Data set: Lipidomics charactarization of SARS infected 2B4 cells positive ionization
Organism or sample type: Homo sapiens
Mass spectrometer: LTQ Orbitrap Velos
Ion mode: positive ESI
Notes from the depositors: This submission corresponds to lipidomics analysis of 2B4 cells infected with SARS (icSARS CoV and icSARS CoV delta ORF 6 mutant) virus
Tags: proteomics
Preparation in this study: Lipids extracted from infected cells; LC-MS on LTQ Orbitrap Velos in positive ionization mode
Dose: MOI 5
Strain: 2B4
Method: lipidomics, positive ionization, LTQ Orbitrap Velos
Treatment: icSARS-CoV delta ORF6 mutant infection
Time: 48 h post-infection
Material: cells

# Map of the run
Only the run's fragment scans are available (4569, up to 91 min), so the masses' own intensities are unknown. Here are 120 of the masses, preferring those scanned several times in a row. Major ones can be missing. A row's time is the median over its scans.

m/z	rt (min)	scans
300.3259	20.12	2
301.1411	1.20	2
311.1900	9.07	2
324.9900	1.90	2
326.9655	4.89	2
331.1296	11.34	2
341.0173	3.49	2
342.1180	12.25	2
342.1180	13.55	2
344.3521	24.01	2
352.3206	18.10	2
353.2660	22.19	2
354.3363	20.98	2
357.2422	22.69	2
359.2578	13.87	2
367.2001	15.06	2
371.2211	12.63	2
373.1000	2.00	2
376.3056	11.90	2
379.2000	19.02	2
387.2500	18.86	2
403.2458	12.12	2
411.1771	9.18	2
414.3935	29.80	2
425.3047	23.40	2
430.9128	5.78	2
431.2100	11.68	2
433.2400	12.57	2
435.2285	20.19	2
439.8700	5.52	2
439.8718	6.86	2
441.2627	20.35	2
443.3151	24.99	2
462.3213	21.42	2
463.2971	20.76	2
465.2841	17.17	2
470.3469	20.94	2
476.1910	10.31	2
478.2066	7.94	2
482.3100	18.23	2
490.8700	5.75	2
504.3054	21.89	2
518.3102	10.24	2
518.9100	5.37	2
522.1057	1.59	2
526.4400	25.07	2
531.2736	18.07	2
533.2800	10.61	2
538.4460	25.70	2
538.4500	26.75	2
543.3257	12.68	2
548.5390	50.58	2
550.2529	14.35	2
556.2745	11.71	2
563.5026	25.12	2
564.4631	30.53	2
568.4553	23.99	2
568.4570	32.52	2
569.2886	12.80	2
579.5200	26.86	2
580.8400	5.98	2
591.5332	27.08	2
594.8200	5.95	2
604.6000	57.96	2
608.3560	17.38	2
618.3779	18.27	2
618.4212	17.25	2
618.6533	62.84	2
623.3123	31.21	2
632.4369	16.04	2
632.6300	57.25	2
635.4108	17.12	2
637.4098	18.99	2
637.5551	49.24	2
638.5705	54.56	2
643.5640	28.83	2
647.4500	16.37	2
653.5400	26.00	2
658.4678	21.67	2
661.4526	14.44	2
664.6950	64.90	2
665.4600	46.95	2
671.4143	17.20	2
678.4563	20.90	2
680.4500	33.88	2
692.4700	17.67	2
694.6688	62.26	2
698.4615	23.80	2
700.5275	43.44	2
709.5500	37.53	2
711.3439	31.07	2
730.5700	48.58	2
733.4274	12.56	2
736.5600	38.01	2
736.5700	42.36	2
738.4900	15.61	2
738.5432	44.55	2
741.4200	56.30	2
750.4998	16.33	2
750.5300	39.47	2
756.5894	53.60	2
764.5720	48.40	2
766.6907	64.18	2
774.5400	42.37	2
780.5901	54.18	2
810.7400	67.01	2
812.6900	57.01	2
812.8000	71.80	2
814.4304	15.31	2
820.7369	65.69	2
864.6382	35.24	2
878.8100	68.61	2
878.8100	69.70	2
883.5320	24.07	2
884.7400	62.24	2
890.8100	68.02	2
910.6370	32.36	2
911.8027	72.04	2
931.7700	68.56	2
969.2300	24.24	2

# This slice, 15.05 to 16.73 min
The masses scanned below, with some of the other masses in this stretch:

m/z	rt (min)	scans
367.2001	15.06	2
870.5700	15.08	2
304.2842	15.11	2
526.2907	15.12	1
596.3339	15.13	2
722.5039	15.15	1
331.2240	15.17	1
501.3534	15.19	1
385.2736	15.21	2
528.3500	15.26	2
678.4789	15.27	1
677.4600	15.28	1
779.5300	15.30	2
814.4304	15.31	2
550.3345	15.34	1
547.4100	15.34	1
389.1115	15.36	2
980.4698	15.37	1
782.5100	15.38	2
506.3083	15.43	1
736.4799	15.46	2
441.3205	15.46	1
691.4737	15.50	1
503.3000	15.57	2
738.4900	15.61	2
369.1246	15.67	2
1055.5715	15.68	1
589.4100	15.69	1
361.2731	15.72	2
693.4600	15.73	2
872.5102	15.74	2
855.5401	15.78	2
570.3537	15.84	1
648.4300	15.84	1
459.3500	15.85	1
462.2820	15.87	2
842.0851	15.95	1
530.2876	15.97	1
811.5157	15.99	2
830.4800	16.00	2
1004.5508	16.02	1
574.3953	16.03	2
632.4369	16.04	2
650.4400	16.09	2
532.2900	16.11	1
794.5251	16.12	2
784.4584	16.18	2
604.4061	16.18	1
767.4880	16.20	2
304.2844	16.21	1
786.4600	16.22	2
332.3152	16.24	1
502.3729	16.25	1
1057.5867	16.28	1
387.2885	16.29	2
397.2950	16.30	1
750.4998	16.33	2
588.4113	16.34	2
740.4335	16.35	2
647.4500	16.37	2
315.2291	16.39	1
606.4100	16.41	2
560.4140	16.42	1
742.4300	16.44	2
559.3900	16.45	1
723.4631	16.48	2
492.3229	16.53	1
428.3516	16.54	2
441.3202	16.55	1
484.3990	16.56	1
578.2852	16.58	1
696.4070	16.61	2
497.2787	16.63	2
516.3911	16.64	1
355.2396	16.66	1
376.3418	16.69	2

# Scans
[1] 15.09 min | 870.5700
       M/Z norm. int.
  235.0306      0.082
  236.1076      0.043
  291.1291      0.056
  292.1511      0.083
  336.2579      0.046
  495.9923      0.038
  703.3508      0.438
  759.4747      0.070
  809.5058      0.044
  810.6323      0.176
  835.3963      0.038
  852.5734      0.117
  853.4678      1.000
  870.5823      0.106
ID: Tentative composition C43H82NO16+. The selected precursor is its M+2 isotope peak.

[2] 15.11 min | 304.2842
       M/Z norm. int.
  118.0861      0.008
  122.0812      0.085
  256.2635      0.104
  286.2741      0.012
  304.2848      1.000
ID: Mass differences fit H2O to 286.2741. Assigned product ions: 286.2741 C17H36NO2+, 256.2635 C16H34NO+, 122.0812 C4H12NO3+, 118.0861 C5H12NO2+. Tentatively N,N-bis(2-hydroxyethyl)tridecan-1-amine oxide, CCCCCCCCCCCCC[N+]([O-])(CCO)CCO or a related isomer (C17H37NO3, [M+H]+). Likely class: Organonitrogen compounds.
Ranked candidates for C17H37NO3 [M+H]+: N,N-bis(2-hydroxyethyl)tridecan-1-amine oxide, CCCCCCCCCCCCC[N+]([O-])(CCO)CCO (0.39); other (0.61)

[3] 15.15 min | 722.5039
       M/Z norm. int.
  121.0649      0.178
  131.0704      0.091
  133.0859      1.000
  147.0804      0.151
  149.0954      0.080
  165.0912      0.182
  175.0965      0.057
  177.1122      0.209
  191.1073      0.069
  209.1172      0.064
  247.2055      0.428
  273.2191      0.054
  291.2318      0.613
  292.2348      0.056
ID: Tentatively CCCCCCCCCc1ccc(OCCOCCOCCOCCOCCOCCOCCOCCOCCOCCOCCO)cc1 or a related isomer (C37H68O12, [M+NH4]+).
Ranked candidates for C37H68O12 [M+NH4]+: CCCCCCCCCc1ccc(OCCOCCOCCOCCOCCOCCOCCOCCOCCOCCOCCO)cc1 (0.39); CCCCCCC(C)(C)c1ccc(OCCOCCOCCOCCOCCOCCOCCOCCOCCOCCOCCO)cc1 (0.05); CCC(C)CCC(CC)c1ccc(OCCOCCOCCOCCOCCOCCOCCOCCOCCOCCOCCO)cc1 (0.05); CCCCCC(C)(CC)c1ccc(OCCOCCOCCOCCOCCOCCOCCOCCOCCOCCOCCO)cc1 (0.04); other (0.47)

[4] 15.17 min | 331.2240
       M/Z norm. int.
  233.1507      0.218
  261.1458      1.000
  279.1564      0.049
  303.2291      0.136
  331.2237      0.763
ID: Mass differences fit CO to 303.2291. Candidate ion formulas, none certain: C19H32NaO3+, score 0.42. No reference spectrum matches.

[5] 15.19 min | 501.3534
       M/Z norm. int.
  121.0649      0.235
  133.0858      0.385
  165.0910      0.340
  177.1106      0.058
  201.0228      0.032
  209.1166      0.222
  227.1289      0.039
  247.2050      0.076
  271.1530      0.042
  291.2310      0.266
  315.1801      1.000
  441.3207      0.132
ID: Small ions: 133.0858 C6H13O3+, 121.0649 C8H9O+. Possible markers: 133.0858 (polyethylene glycol unit). Candidate ion formulas, none certain: C26H49N2O7+, score 0.15. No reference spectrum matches.

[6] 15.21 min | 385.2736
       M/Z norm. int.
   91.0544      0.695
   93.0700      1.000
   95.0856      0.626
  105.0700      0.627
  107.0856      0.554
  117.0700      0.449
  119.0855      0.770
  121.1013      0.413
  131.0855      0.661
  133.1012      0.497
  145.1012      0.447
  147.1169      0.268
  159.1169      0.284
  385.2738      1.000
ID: Assigned ions: 131.0855 C10H11+, 119.0855 C9H11+, 93.0700 C7H9+, 91.0544 C7H7+. Ion formula C25H37O3+; adduct and structure open.

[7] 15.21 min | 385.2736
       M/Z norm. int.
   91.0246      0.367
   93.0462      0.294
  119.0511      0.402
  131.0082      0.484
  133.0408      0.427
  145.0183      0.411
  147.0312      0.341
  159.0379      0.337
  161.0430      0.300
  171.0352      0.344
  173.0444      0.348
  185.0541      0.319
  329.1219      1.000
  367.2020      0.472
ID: Ion formula C25H37O3+; adduct and structure open. This scan alone may not settle the call. Much of the strong signal is not assigned to this ion.

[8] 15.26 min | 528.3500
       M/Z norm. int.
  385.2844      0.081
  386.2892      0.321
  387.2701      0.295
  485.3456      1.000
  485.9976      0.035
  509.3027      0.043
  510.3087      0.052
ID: Mass differences fit HNCO to 485.3456. Candidate ion formulas, none certain: C32H50NO3S+, score 0.25. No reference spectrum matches.

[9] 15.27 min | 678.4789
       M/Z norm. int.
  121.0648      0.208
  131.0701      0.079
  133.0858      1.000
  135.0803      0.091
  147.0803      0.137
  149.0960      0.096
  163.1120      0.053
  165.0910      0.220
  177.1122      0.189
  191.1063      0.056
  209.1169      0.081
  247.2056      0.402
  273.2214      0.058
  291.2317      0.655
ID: Assigned product ions: 291.2317 C19H31O2+, 247.2056 C17H27O+, 165.0910 C10H13O2+, 133.0858 C6H13O3+. Tentatively CCCCCCCCCc1ccc(OCCOCCOCCOCCOCCOCCOCCOCCOCCOCCO)cc1 or a related isomer (C35H64O11, [M+NH4]+). Likely class: Phenol ethers.
Ranked candidates for C35H64O11 [M+NH4]+: CCCCCCCCCc1ccc(OCCOCCOCCOCCOCCOCCOCCOCCOCCOCCO)cc1 (0.34); CC(C)CC(C)CC(C)c1ccc(OCCOCCOCCOCCOCCOCCOCCOCCOCCOCCO)cc1 (0.06); CCC(C)CCC(CC)c1ccc(OCCOCCOCCOCCOCCOCCOCCOCCOCCOCCO)cc1 (0.06); CCCCCCC(C)(C)c1ccc(OCCOCCOCCOCCOCCOCCOCCOCCOCCOCCO)cc1 (0.04); CC(C)CCCCCCc1ccc(OCCOCCOCCOCCOCCOCCOCCOCCOCCOCCO)cc1 (0.03); other (0.47)

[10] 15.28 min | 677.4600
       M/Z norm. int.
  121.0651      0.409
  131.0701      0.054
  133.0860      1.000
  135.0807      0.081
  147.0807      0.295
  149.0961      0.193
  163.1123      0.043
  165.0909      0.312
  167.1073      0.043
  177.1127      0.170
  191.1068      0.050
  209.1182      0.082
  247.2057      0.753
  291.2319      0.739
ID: Small ions: 149.0961 C10H13O+, 135.0807 C9H11O+, 133.0860 C6H13O3+, 131.0701 C6H11O3+, 121.0651 C8H9O+. Possible markers: 133.0860 (polyethylene glycol unit). No confident formula. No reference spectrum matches.

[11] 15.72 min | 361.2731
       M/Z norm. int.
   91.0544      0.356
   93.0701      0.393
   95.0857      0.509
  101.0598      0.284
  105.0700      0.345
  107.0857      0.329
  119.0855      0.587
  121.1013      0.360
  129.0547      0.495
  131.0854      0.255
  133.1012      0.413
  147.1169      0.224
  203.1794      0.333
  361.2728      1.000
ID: Assigned ions: 133.1012 C10H13+, 129.0547 C6H9O3+, 121.1013 C9H13+, 119.0855 C9H11+, 95.0857 C7H11+, 93.0701 C7H9+. Ion formula C23H37O3+; adduct and structure open.

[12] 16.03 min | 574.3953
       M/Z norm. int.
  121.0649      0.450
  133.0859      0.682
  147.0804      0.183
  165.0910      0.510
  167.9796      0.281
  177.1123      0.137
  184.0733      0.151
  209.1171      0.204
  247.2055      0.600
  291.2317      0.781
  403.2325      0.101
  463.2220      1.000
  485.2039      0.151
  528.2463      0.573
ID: Fragments: 291.2317 C19H31O2+, 247.2055 C17H27O+, 209.1171 C12H17O3+, 165.0910 C10H13O2+, 133.0859 C6H13O3+, 121.0649 C8H9O+. Tentative composition C30H56NO9+.

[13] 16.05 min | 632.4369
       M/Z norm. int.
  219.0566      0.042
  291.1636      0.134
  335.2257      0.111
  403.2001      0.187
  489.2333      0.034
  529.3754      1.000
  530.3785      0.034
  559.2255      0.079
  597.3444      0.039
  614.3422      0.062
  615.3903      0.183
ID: Ion C33H62NO10+, likely [M+NH4]+ of C33H58O10; structure open. This scan alone may not settle the call.
Ranked candidates for C33H58O10 [M+NH4]+: CCCCCCCCCc1ccc(OCCOCCOCCOCCOCCOCCOCCOCCC(=O)OC)cc1 (0.34); CCCCCCCCCc1ccc(OCCOCCOCCOCCOCCOCCOCCOCCOCC=O)cc1 (0.05); CCCCCCCCCc1ccc(OCCOCCOCCOCCOCCOCCOCCOCCOC(C)=O)cc1 (0.03); other (0.58)

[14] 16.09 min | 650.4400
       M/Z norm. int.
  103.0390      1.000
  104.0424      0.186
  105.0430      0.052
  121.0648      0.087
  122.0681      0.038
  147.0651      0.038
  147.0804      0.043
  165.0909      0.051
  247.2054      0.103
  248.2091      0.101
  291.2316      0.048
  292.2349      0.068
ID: Tentative composition C40H60NO6+. This scan alone may not settle the call.

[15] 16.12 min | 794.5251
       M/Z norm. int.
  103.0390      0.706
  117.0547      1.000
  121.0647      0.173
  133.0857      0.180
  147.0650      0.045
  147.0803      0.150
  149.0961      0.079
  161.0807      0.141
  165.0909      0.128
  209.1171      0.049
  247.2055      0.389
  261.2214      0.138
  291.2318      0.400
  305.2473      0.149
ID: Ion C40H76NO14+, likely [M+NH4]+ of C40H72O14; structure open. Likely class: Phenol ethers.
Ranked candidates for C40H72O14 [M+NH4]+: CCCCCCCCCc1ccc(OCCOCCOCCOCCOCCOCCOCCOCCOCCOCCOCCOCC(=O)OC)cc1 (0.48); CCCCCCCCCc1ccc(OCCOCCOCCOCCOCCOCCOCCOCCOCCOCCOCCOCCC(=O)O)cc1 (0.14); other (0.38)

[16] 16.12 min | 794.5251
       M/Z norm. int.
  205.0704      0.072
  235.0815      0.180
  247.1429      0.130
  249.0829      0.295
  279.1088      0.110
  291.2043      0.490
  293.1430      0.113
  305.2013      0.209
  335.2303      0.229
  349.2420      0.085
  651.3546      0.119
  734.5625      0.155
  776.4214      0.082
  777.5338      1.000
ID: Ion formula C40H76NO14+; adduct and structure open. This scan alone may not settle the call.

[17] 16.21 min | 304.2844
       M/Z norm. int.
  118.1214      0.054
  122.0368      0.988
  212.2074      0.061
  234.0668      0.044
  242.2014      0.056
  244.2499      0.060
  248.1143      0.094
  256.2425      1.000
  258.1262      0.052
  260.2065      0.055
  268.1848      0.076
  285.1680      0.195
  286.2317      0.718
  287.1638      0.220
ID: Ion formula C17H38NO3+; adduct and structure open. This scan alone may not settle the call. Much of the strong signal is not assigned to this ion.

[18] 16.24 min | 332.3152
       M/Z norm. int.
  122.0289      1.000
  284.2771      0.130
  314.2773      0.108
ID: Tentative composition C19H42NO3+. This scan alone may not settle the call. Much of the strong signal is not assigned to this ion.

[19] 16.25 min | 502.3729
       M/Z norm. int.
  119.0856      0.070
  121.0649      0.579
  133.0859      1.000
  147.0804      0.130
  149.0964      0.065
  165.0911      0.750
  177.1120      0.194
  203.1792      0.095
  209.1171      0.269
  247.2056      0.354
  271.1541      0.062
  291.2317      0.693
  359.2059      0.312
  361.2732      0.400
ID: Assigned ions: 165.0911 C10H13O2+, 121.0649 C8H9O+. Tentatively CCCCCCCCCc1ccc(OCCOCCOCCOCCOCCOCCO)cc1 or a related isomer (C27H48O7, [M+NH4]+).
Ranked candidates for C27H48O7 [M+NH4]+: CCCCCCCCCc1ccc(OCCOCCOCCOCCOCCOCCO)cc1 (0.37); CCCCCCC(C)(C)c1ccc(OCCOCCOCCOCCOCCOCCO)cc1 (0.29); CCC(C)CCC(CC)c1ccc(OCCOCCOCCOCCOCCOCCO)cc1 (0.04); other (0.30)

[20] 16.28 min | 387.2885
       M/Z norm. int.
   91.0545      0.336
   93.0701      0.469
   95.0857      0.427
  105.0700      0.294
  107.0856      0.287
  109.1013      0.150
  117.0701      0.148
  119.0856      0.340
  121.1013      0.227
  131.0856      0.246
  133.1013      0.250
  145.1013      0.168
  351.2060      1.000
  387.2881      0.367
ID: Assigned product ions: 119.0856 C9H11+, 95.0857 C7H11+, 93.0701 C7H9+, 91.0545 C7H7+. Ion formula C25H39O3+; adduct and structure open.

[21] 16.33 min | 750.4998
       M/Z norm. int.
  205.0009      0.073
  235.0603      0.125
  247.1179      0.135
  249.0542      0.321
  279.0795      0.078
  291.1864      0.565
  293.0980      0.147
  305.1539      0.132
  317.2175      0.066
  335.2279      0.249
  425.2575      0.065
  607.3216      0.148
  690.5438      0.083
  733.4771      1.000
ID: Ion formula C38H72NO13+; adduct and structure open. This scan alone may not settle the call.

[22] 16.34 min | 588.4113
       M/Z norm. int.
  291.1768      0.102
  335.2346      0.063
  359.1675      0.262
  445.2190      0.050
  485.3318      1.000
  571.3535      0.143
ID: Tentative composition C31H58NO9+. This scan alone may not settle the call.

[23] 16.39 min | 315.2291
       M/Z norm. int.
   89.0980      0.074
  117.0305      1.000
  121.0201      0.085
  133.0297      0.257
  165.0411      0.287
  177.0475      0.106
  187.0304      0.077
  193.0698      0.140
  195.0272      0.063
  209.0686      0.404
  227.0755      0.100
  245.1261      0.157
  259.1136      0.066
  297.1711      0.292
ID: Tentatively Androstane-3,17-diol, CC12CCC3C(CCC4CC(O)CCC43C)C1CCC2O (C19H32O2, [M+Na]+). Much of the strong signal is not assigned to this ion.

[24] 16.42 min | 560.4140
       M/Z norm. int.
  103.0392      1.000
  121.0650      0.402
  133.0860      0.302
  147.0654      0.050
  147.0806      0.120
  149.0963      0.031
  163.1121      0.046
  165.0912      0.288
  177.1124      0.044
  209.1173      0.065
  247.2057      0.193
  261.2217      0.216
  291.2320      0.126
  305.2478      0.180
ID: Peaks explained: 121.0650 C8H9O+, 103.0392 C4H7O3+. Tentative composition C30H58NO8+.
Ranked candidates for C30H54O8 [M+NH4]+: CCCCCCCCCCc1ccc(OCCOCCOCCOCCOCCOCCOCCO)cc1 (in silico) (0.07); CCCCCCCC(C)(C)c1ccc(OCCOCCOCCOCCOCCOCCOCCO)cc1 (in silico) (0.03); other (0.90)

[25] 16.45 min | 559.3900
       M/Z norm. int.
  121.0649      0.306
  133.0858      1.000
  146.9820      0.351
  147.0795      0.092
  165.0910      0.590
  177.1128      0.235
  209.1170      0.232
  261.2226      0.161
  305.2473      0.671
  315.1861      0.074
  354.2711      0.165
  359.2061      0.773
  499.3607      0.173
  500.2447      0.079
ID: Small ions: 133.0858 C6H13O3+, 121.0649 C8H9O+. Possible markers: 133.0858 (polyethylene glycol unit). No confident formula. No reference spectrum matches.

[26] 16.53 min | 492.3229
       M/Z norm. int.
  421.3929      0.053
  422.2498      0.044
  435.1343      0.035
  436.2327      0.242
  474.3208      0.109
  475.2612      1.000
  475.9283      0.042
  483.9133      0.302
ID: Tentative composition C28H47NO4P+. This ion alone may not settle the call. Much of the strong signal is not assigned to this ion.

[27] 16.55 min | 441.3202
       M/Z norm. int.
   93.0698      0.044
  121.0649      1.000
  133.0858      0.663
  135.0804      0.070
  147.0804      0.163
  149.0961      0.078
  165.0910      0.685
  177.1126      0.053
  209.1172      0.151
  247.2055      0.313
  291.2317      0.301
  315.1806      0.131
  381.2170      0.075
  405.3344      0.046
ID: Tentatively CCCCCCCCCc1ccc(OCCOCCOCCOCCOCCO)cc1 or a related isomer (C25H44O6, [M+H]+). Likely class: Phenol ethers.
Ranked candidates for C25H44O6 [M+H]+: CCCCCCCCCc1ccc(OCCOCCOCCOCCOCCO)cc1 (0.11); CCCCCCC(C)(C)c1ccc(OCCOCCOCCOCCOCCO)cc1 (0.09); CCC(C)CCC(CC)c1ccc(OCCOCCOCCOCCOCCO)cc1 (0.04); other (0.76)

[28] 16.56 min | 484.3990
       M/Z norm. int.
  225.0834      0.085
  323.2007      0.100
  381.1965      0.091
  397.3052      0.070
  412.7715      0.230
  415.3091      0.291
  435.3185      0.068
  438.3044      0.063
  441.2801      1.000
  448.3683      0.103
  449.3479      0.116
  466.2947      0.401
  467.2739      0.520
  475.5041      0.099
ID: Tentative composition C28H54NO5+. This scan alone may not settle the call. Much of the strong signal is not assigned to this ion.

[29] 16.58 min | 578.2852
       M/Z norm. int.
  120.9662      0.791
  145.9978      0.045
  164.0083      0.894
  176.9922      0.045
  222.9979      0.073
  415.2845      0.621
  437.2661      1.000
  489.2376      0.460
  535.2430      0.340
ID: Mass differences fit C2H8NO4P to 437.2661. Tentative composition C28H46NNaO8P+.

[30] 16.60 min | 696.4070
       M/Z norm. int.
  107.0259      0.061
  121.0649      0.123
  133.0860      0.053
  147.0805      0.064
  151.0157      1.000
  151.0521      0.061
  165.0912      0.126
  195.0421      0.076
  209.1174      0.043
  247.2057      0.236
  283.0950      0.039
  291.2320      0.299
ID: Small ions: 133.0860 C6H13O3+, 121.0649 C8H9O+. Candidate ion formulas, none certain: C33H63NO12P+, score 0.26. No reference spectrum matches.

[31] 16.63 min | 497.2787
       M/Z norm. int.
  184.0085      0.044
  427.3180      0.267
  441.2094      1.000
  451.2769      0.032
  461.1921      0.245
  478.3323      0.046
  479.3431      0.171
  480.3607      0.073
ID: Ion formula C28H43NaO4P+; adduct and structure open. This ion alone may not settle the call. Much of the strong signal is not assigned to this ion.

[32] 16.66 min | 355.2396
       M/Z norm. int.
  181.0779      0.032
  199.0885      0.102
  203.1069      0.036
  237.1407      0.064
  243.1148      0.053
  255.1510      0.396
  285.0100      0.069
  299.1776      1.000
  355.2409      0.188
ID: Reads as calcium adduct ion (CaC18H37NO3+).

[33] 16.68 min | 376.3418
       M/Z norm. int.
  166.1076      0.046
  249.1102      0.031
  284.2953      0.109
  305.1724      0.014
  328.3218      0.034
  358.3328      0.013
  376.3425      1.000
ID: Ion formula C21H46NO4+; adduct and structure open.
Ranked candidates for C21H46NO4 [M]+: CCCCCCCCCCCCCCC[N+](CO)(CCO)CC(O)CO (in silico) (0.06); CCCCCCCCCCCCCCC[N+](CCO)(CCO)CC(O)O (in silico) (0.04); other (0.90)

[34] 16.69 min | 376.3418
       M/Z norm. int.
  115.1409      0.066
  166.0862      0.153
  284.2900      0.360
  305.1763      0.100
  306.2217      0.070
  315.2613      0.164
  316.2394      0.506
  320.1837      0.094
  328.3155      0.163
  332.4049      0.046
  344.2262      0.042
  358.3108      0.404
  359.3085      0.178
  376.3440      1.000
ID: Ion formula C21H46NO4+; adduct and structure open. This scan alone may not settle the call.

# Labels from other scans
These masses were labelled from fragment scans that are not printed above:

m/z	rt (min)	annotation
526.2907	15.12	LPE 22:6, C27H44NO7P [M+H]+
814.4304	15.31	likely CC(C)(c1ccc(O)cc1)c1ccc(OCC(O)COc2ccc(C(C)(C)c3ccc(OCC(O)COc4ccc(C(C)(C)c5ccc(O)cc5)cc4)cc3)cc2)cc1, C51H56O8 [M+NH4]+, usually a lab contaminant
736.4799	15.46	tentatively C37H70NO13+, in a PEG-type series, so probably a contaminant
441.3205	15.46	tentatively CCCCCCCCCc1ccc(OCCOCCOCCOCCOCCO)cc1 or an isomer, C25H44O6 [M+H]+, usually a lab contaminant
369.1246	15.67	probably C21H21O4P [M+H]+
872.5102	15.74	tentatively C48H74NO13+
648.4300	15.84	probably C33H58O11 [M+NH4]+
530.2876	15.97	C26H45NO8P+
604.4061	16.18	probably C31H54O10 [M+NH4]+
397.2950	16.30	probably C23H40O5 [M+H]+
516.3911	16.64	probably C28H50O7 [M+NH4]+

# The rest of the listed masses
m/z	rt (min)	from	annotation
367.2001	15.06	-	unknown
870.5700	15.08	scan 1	perhaps an isotope peak of C43H82NO16+
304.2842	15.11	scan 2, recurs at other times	tentatively N,N-bis(2-hydroxyethyl)tridecan-1-amine oxide or an isomer, C17H37NO3 [M+H]+, usually a lab contaminant (perhaps background, or a peak's tail)
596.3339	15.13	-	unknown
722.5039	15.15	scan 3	tentatively CCCCCCCCCc1ccc(OCCOCCOCCOCCOCCOCCOCCOCCOCCOCCOCCO)cc1 or an isomer, C37H68O12 [M+NH4]+, usually a lab contaminant
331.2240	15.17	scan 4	unknown
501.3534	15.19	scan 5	unknown
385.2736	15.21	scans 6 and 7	C25H37O3+
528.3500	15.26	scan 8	unknown
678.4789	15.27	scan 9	tentatively CCCCCCCCCc1ccc(OCCOCCOCCOCCOCCOCCOCCOCCOCCOCCO)cc1 or an isomer, C35H64O11 [M+NH4]+, usually a lab contaminant
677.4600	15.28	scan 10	unknown
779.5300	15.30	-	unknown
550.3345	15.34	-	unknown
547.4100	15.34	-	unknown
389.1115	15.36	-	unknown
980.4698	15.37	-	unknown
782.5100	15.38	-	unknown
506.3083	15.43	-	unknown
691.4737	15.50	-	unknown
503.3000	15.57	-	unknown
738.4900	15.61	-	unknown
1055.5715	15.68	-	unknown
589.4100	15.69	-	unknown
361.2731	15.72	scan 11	C23H37O3+
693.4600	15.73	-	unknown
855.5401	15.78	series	probably a PEG-type polymer or detergent, one of a series 44.026 Da apart in neutral mass
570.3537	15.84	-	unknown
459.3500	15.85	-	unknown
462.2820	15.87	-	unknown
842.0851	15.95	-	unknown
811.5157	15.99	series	probably a PEG-type polymer or detergent, one of a series 44.026 Da apart in neutral mass
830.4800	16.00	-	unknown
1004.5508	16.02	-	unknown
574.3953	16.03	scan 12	tentatively C30H56NO9+
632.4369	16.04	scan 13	probably C33H58O10 [M+NH4]+
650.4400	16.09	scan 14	tentatively C40H60NO6+
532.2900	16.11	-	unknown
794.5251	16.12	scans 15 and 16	probably C40H72O14 [M+NH4]+
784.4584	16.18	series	probably a PEG-type polymer or detergent, one of a series 44.026 Da apart in neutral mass
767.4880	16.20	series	probably a PEG-type polymer or detergent, one of a series 44.026 Da apart in neutral mass
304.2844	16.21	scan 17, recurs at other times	probably C17H38NO3+ (the spectrum may be mixed) (perhaps background, or a peak's tail)
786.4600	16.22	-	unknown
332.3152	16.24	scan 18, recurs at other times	tentatively C19H42NO3+ (the spectrum may be mixed) (perhaps background, or a peak's tail)
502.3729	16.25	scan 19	tentatively CCCCCCCCCc1ccc(OCCOCCOCCOCCOCCOCCO)cc1 or an isomer, C27H48O7 [M+NH4]+, usually a lab contaminant
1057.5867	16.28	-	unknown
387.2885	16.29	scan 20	C25H39O3+
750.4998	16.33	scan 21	probably C38H72NO13+
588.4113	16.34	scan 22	tentatively C31H58NO9+
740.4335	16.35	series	probably a PEG-type polymer or detergent, one of a series 44.026 Da apart in neutral mass
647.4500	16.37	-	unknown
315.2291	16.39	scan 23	tentatively Androstane-3,17-diol, C19H32O2 [M+Na]+ (the spectrum may be mixed)
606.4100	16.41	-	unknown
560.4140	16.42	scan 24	tentatively C30H58NO8+
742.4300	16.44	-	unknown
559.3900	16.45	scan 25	unknown
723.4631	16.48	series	probably a PEG-type polymer or detergent, one of a series 44.026 Da apart in neutral mass
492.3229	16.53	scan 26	tentatively C28H47NO4P+ (the spectrum may be mixed)
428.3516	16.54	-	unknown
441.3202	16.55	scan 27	tentatively CCCCCCCCCc1ccc(OCCOCCOCCOCCOCCO)cc1 or an isomer, C25H44O6 [M+H]+, usually a lab contaminant
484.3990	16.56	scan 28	tentatively C28H54NO5+ (the spectrum may be mixed)
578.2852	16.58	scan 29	tentatively C28H46NNaO8P+
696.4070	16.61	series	probably a PEG-type polymer or detergent, one of a series 44.026 Da apart in neutral mass
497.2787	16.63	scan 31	probably C28H43NaO4P+ (the spectrum may be mixed)
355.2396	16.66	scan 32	probably a calcium adduct ion
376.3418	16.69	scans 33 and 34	C21H46NO4+